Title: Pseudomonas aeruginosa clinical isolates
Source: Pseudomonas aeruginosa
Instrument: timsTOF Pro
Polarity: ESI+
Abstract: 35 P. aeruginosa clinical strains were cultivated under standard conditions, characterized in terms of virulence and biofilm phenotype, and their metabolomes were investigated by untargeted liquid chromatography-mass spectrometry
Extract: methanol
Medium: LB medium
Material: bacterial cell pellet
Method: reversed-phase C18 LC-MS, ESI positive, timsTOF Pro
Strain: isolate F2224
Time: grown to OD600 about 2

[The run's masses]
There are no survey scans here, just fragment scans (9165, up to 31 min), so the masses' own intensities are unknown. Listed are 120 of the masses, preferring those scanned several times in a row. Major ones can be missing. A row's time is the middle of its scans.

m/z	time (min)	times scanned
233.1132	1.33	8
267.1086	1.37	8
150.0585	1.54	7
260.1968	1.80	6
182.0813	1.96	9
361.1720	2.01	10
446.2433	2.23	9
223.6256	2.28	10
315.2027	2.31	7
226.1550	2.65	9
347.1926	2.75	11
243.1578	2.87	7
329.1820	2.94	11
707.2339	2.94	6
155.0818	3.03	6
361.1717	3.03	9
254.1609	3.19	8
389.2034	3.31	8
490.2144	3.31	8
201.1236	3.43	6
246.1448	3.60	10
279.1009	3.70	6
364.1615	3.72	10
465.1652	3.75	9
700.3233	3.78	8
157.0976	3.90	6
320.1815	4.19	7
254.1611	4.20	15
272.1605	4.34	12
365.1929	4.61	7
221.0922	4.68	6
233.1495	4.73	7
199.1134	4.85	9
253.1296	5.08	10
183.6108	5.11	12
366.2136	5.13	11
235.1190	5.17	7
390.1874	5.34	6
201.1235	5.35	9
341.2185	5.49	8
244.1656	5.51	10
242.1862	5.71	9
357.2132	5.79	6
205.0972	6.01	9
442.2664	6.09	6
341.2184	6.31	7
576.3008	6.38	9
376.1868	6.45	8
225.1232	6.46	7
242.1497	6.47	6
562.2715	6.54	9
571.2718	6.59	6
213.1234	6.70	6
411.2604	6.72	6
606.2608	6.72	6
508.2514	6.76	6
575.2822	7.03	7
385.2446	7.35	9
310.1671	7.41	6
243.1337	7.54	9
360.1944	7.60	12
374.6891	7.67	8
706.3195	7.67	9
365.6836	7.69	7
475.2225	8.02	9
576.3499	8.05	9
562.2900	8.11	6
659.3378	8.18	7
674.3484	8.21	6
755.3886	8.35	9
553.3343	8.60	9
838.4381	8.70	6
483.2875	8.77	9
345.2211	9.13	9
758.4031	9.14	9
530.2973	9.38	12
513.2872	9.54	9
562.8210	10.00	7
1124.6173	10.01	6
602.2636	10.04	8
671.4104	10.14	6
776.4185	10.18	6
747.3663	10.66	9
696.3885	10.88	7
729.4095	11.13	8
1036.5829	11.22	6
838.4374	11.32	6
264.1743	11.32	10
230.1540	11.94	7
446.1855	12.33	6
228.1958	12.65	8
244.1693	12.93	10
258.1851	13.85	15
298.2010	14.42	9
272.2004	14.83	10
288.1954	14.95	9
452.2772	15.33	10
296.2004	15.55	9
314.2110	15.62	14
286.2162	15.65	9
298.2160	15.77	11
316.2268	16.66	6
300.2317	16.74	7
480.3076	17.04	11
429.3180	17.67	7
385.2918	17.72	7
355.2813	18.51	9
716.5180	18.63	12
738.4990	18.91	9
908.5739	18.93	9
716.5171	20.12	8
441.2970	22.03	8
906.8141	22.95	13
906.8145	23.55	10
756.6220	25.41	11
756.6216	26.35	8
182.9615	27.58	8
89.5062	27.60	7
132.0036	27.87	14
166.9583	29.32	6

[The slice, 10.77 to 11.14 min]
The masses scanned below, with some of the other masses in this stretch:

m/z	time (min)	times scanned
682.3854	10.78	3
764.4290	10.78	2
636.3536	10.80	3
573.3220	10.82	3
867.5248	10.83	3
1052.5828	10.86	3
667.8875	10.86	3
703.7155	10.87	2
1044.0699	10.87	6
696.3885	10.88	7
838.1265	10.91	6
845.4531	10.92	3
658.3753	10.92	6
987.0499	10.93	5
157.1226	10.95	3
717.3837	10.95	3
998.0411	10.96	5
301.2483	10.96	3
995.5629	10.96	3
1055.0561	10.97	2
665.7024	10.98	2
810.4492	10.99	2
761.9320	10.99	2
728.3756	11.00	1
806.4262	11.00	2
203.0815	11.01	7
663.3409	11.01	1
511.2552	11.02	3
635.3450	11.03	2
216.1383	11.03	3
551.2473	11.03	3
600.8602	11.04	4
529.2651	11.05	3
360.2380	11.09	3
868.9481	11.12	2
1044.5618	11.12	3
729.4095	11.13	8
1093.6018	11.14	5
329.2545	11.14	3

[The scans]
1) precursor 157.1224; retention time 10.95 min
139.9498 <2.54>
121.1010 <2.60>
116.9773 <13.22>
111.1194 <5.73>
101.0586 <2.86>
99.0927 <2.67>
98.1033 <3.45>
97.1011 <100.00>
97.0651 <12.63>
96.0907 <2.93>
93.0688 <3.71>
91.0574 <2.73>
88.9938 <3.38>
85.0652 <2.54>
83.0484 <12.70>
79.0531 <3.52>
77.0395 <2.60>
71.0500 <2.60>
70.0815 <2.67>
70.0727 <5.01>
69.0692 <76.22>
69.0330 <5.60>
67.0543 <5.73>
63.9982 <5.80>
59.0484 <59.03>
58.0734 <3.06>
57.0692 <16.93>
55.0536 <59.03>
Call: Likely formula C9H16O2 ([M+H]+, ion C9H17O2+).
Assigned peaks: 55.0536 C4H7+; 57.0692 C4H9+; 59.0484 C3H7O+; 67.0543 C5H7+; 69.0330 C4H5O+; 69.0692 C5H9+; 83.0484 C5H7O+; 97.0651 C6H9O+; 97.1011 C7H13+

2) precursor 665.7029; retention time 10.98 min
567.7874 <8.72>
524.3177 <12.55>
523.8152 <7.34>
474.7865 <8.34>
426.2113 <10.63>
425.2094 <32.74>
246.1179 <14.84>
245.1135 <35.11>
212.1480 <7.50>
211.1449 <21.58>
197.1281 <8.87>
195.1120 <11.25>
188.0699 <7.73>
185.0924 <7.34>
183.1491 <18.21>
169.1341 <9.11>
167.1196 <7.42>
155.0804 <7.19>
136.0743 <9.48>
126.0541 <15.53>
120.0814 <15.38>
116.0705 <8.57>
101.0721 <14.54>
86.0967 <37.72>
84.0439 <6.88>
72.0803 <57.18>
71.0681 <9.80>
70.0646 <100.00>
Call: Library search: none. No confident formula. Small ions: 169.1341 C9H17N2O+, 120.0814 C8H10N+, 116.0705 C5H10NO2+, 86.0967 C5H12N+, 84.0439 C4H6NO+, 72.0803 C4H10N+, 70.0646 C4H8N+. Possible markers: 120.0814 (phenylalanine immonium), 86.0967 (leucine or isoleucine immonium), 70.0646 (proline immonium).

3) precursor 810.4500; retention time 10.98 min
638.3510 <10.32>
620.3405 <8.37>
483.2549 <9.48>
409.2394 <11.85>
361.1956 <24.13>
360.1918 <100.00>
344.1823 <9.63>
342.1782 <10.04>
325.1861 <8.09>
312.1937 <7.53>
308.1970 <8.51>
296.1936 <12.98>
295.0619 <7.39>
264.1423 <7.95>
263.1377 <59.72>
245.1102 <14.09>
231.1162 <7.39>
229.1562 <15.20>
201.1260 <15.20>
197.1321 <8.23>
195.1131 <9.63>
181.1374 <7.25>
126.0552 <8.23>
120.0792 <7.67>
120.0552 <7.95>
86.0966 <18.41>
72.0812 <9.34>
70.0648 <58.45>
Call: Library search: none. No confident formula. Small ions: 126.0552 C6H8NO2+, 120.0552 C6H6N3+, 86.0966 C5H12N+, 72.0812 C4H10N+, 70.0648 C4H8N+. Possible markers: 86.0966 (leucine or isoleucine immonium), 70.0648 (proline immonium).

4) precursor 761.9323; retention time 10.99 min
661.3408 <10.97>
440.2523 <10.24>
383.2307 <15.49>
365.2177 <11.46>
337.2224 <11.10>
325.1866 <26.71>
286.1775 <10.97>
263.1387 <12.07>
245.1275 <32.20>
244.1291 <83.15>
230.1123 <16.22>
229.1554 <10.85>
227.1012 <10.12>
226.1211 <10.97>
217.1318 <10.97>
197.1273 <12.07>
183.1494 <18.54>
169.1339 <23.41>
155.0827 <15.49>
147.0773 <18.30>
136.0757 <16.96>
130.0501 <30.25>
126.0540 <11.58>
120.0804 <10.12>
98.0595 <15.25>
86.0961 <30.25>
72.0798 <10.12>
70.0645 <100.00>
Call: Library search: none. No confident formula. Small ions: 169.1339 C9H17N2O+, 130.0501 C5H8NO3+, 120.0804 C8H10N+, 86.0961 C5H12N+, 70.0645 C4H8N+. Possible markers: 86.0961 (leucine or isoleucine immonium), 70.0645 (proline immonium).

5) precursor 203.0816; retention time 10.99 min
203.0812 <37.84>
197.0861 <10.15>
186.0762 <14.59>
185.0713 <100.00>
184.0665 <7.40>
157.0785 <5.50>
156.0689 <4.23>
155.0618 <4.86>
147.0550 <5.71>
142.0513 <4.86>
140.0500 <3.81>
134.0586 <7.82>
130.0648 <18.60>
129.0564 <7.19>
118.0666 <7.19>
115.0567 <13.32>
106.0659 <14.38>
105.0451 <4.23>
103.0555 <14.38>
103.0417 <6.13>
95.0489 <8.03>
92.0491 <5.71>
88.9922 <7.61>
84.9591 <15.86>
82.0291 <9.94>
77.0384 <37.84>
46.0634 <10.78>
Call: Tentatively Vasicinone, O=c1c2ccccc2nc2n1CCC2O (C11H10N2O2, [M+H]+). Likely class: Diazanaphthalenes.
Structure candidates for C11H10N2O2 [M+H]+, most likely first: Vasicinone, O=c1c2ccccc2nc2n1CCC2O: 0.58; other: 0.42
Assigned peaks: 77.0384 C6H5+; 82.0291 C4H4NO+; 92.0491 C6H6N+; 95.0489 C6H7O+; 105.0451 C6H5N2+; 106.0659 C7H8N+; 130.0648 C9H8N+; 147.0550 C8H7N2O+; 185.0713 C11H9N2O+; 203.0812 precursor

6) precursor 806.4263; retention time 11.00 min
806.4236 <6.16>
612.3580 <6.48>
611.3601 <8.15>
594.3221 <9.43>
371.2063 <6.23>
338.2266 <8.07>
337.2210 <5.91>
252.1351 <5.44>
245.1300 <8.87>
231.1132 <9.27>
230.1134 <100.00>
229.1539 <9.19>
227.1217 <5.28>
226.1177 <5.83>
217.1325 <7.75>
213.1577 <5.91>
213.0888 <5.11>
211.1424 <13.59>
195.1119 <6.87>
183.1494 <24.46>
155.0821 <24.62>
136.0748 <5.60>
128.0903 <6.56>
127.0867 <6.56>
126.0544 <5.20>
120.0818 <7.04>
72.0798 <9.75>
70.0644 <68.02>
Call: Best ion formula, uncertain: C45H56N7O7+. This scan alone may not settle the call.
Assigned peaks: 70.0644 C4H8N+; 120.0818 C8H10N+; 126.0544 C6H8NO2+; 127.0867 C6H11N2O+; 155.0821 C7H11N2O2+; 183.1494 C10H19N2O+; 211.1424 C9H17N5O+•; 213.0888 C10H9N6+; 230.1134 C9H16N3O4+; 231.1132 C13H15N2O2+; 245.1300 C14H17N2O2+; 252.1351 C12H18N3O3+; 371.2063 C19H31O7+; 611.3601 C37H47N4O4+; 806.4236 precursor

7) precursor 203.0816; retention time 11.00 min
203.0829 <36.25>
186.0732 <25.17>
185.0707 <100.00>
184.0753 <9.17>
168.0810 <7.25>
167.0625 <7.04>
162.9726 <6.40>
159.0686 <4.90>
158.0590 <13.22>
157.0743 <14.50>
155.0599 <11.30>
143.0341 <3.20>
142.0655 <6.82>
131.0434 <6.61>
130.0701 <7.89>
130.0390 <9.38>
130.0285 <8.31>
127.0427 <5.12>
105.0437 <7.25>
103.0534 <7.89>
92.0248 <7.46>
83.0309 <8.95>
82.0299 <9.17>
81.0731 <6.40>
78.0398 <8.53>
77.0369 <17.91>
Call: Likely Vasicinone, O=c1c2ccccc2nc2n1CCC2O (C11H10N2O2, [M+H]+). This scan alone may not settle the call.
Structure candidates for C11H10N2O2 [M+H]+, most likely first: Vasicinone, O=c1c2ccccc2nc2n1CCC2O: 0.83; other: 0.17
Assigned peaks: 82.0299 C4H4NO+; 103.0534 C8H7+; 142.0655 C10H8N+; 155.0599 C10H7N2+; 185.0707 C11H9N2O+; 203.0829 precursor

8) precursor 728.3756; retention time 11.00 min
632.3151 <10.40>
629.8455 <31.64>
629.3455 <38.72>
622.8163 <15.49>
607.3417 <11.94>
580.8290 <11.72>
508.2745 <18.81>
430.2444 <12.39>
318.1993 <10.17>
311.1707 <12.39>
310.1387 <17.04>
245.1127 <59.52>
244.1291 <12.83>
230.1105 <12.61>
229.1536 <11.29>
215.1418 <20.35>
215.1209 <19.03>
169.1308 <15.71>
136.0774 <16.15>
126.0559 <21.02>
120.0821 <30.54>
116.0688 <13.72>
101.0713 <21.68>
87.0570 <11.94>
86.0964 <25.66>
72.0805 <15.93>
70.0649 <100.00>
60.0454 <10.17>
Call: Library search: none. No confident formula. Small ions: 126.0559 C6H8NO2+, 101.0713 C4H9N2O+, 86.0964 C5H12N+, 72.0805 C4H10N+, 70.0649 C4H8N+. Possible markers: 86.0964 (leucine or isoleucine immonium), 70.0649 (proline immonium).

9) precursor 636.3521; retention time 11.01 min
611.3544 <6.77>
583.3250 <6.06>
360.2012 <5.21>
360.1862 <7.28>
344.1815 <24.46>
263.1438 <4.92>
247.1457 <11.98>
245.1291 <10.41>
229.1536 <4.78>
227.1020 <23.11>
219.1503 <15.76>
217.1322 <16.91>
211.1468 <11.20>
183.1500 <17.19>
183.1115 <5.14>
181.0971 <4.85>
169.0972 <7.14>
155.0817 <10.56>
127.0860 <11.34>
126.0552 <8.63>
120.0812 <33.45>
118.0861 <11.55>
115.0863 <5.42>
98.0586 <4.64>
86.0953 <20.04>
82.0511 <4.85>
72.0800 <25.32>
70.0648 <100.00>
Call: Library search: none. No confident formula. Small ions: 155.0817 C7H11N2O2+, 126.0552 C6H8NO2+, 120.0812 C8H10N+, 118.0861 C5H12NO2+, 115.0863 C5H11N2O+, 70.0648 C4H8N+. Possible markers: 120.0812 (phenylalanine immonium), 70.0648 (proline immonium).

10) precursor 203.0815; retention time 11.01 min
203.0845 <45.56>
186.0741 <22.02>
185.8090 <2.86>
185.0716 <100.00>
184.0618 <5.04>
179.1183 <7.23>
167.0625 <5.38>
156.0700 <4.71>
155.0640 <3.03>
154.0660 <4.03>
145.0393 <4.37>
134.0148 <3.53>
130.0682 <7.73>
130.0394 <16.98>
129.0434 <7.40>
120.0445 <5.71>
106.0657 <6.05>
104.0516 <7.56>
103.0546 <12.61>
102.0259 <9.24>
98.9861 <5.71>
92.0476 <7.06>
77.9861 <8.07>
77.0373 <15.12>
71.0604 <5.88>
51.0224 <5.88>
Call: Likely Vasicinone, O=c1c2ccccc2nc2n1CCC2O (C11H10N2O2, [M+H]+). This scan alone may not settle the call.
Structure candidates for C11H10N2O2 [M+H]+, most likely first: Vasicinone, O=c1c2ccccc2nc2n1CCC2O: 0.81; other: 0.19
Assigned peaks: 51.0224 C4H3+; 71.0604 C3H7N2+; 103.0546 C8H7+; 106.0657 C7H8N+; 120.0445 C7H6NO+; 145.0393 C8H5N2O+; 185.0716 C11H9N2O+

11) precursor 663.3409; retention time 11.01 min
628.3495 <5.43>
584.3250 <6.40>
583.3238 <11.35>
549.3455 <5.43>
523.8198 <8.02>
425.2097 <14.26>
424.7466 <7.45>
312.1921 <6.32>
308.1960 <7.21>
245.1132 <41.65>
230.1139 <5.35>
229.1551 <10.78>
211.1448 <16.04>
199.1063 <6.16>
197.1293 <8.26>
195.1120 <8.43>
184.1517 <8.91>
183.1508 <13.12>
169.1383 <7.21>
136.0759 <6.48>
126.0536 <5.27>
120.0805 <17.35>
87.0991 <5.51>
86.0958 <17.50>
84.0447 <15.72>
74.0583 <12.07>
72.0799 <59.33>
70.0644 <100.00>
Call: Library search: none. No confident formula. Small ions: 136.0759 C8H10NO+, 120.0805 C8H10N+, 86.0958 C5H12N+, 84.0447 C4H6NO+, 70.0644 C4H8N+. Possible markers: 120.0805 (phenylalanine immonium), 86.0958 (leucine or isoleucine immonium), 84.0447 (glutamate or glutamine fragment).

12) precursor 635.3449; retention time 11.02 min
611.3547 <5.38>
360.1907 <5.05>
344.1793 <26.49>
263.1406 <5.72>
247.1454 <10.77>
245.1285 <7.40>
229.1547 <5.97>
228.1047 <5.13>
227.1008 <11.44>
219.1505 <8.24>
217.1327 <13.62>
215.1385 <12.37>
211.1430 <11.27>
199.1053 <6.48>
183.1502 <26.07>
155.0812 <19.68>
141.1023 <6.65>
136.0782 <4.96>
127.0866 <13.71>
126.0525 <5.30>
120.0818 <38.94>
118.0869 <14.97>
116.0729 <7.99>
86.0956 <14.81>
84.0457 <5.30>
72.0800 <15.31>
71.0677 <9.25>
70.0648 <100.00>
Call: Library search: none. No confident formula. Small ions: 120.0818 C8H10N+, 118.0869 C5H12NO2+, 70.0648 C4H8N+. Possible markers: 120.0818 (phenylalanine immonium), 70.0648 (proline immonium).

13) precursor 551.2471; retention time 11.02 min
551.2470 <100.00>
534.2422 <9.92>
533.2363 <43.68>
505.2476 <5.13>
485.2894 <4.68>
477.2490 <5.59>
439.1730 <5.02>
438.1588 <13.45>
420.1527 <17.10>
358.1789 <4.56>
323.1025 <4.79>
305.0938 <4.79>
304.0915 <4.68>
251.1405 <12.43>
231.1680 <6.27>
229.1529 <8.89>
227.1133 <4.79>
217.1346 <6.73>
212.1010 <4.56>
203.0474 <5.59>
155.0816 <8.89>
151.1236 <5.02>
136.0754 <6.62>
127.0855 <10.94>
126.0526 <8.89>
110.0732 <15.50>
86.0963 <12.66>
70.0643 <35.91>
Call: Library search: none. No confident formula. Mass differences fit H2O to 533.2363, C2H2O3 to 477.2490. Small ions: 151.1236 C9H15N2+, 86.0963 C5H12N+. Possible markers: 86.0963 (leucine or isoleucine immonium).

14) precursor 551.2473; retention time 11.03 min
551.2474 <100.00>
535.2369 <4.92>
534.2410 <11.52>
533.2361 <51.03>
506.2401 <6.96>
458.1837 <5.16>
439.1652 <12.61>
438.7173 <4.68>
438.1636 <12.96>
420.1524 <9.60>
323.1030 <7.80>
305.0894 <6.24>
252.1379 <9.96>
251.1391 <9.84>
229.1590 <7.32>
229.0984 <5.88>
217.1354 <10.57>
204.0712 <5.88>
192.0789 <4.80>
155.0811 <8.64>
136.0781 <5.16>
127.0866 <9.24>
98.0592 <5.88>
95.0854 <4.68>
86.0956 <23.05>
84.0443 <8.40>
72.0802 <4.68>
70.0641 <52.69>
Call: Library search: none. No confident formula. Mass differences fit H2O to 533.2361. Small ions: 95.0854 C7H11+, 84.0443 C4H6NO+, 72.0802 C4H10N+. Possible markers: 84.0443 (glutamate or glutamine fragment).

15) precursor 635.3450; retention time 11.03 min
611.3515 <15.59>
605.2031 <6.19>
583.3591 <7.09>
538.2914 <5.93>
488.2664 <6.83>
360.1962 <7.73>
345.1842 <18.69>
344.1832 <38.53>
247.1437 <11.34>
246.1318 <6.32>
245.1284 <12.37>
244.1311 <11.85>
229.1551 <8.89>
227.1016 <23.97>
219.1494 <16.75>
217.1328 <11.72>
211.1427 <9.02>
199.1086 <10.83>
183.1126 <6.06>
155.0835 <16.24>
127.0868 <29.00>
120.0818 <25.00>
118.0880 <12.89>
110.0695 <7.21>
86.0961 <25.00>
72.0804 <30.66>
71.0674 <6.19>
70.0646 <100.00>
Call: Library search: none. No confident formula. Small ions: 127.0868 C6H11N2O+, 120.0818 C8H10N+, 86.0961 C5H12N+, 72.0804 C4H10N+, 70.0646 C4H8N+. Possible markers: 120.0818 (phenylalanine immonium), 86.0961 (leucine or isoleucine immonium), 70.0646 (proline immonium).

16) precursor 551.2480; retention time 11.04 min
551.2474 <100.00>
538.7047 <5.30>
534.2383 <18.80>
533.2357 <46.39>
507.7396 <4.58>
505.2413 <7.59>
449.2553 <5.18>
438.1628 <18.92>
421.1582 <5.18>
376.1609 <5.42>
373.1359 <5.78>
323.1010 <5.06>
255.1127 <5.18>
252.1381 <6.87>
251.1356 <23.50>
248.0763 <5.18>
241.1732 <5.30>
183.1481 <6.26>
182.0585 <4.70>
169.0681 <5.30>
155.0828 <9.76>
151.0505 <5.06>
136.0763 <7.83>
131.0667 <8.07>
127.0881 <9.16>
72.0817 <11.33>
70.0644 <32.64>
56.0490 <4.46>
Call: Best ion formula, uncertain: C24H35N6O9+. The call may need more than this one scan.
Assigned peaks: 56.0490 C3H6N+; 70.0644 C4H8N+; 72.0817 C4H10N+; 136.0763 C8H10NO+; 151.0505 C7H7N2O2+; 248.0763 C9H14NO7+; 251.1356 C8H19N4O5+; 255.1127 C15H15N2O2+; 323.1010 C15H17NO7+•; 373.1359 C14H21N4O8+; 421.1582 C18H23N5O7+•; 438.1628 C18H24N5O8+; 505.2413 C23H33N6O7+; 533.2357 C24H33N6O8+; 551.2474 precursor

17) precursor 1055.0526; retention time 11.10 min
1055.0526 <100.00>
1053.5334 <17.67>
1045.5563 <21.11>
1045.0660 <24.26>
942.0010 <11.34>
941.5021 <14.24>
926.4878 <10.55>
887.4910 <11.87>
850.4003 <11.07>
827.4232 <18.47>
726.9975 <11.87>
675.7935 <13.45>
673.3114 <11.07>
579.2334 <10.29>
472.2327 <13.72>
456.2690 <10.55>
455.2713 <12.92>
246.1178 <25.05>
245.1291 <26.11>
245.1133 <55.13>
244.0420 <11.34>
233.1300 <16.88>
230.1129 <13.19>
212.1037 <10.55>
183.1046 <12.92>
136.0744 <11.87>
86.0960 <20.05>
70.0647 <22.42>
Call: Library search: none. No confident formula. Small ions: 86.0960 C5H12N+, 70.0647 C4H8N+. Possible markers: 86.0960 (leucine or isoleucine immonium), 70.0647 (proline immonium).

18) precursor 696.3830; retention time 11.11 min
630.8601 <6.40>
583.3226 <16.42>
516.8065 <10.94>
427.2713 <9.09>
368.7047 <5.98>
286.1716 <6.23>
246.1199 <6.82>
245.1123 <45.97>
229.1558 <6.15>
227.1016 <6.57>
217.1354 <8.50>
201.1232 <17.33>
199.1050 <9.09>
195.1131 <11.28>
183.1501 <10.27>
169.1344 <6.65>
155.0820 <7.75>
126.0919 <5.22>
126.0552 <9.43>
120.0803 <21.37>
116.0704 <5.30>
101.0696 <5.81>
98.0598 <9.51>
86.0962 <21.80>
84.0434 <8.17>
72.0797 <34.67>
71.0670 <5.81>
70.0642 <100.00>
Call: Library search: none. No confident formula. Small ions: 169.1344 C9H17N2O+, 155.0820 C7H11N2O2+, 126.0919 C7H12NO+, 126.0552 C6H8NO2+, 120.0803 C8H10N+, 116.0704 C5H10NO2+, 86.0962 C5H12N+. Possible markers: 120.0803 (phenylalanine immonium), 86.0962 (leucine or isoleucine immonium).

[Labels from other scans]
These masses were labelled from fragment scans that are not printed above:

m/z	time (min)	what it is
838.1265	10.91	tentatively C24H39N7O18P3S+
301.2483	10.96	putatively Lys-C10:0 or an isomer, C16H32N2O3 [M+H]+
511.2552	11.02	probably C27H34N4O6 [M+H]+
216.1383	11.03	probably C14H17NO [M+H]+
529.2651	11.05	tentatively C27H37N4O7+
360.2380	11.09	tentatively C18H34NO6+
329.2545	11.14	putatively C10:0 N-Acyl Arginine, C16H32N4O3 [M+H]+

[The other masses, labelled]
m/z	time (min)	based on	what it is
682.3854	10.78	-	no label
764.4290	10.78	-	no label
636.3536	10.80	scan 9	no label
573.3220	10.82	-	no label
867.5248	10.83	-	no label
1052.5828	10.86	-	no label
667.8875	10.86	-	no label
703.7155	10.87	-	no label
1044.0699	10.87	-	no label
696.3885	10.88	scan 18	no label
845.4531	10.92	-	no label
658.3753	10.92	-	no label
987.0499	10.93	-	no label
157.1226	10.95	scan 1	probably C9H16O2 [M+H]+
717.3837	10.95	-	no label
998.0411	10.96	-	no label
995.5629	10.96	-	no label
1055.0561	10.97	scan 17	no label
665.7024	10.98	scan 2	no label
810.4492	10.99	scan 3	no label
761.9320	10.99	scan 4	no label
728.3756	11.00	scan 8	no label
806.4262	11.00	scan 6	tentatively C45H56N7O7+
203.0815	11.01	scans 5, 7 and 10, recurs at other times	likely Vasicinone, C11H10N2O2 [M+H]+ (perhaps background, or a peak's tail)
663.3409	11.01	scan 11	no label
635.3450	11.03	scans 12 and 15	no label
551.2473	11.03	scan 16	tentatively C24H35N6O9+
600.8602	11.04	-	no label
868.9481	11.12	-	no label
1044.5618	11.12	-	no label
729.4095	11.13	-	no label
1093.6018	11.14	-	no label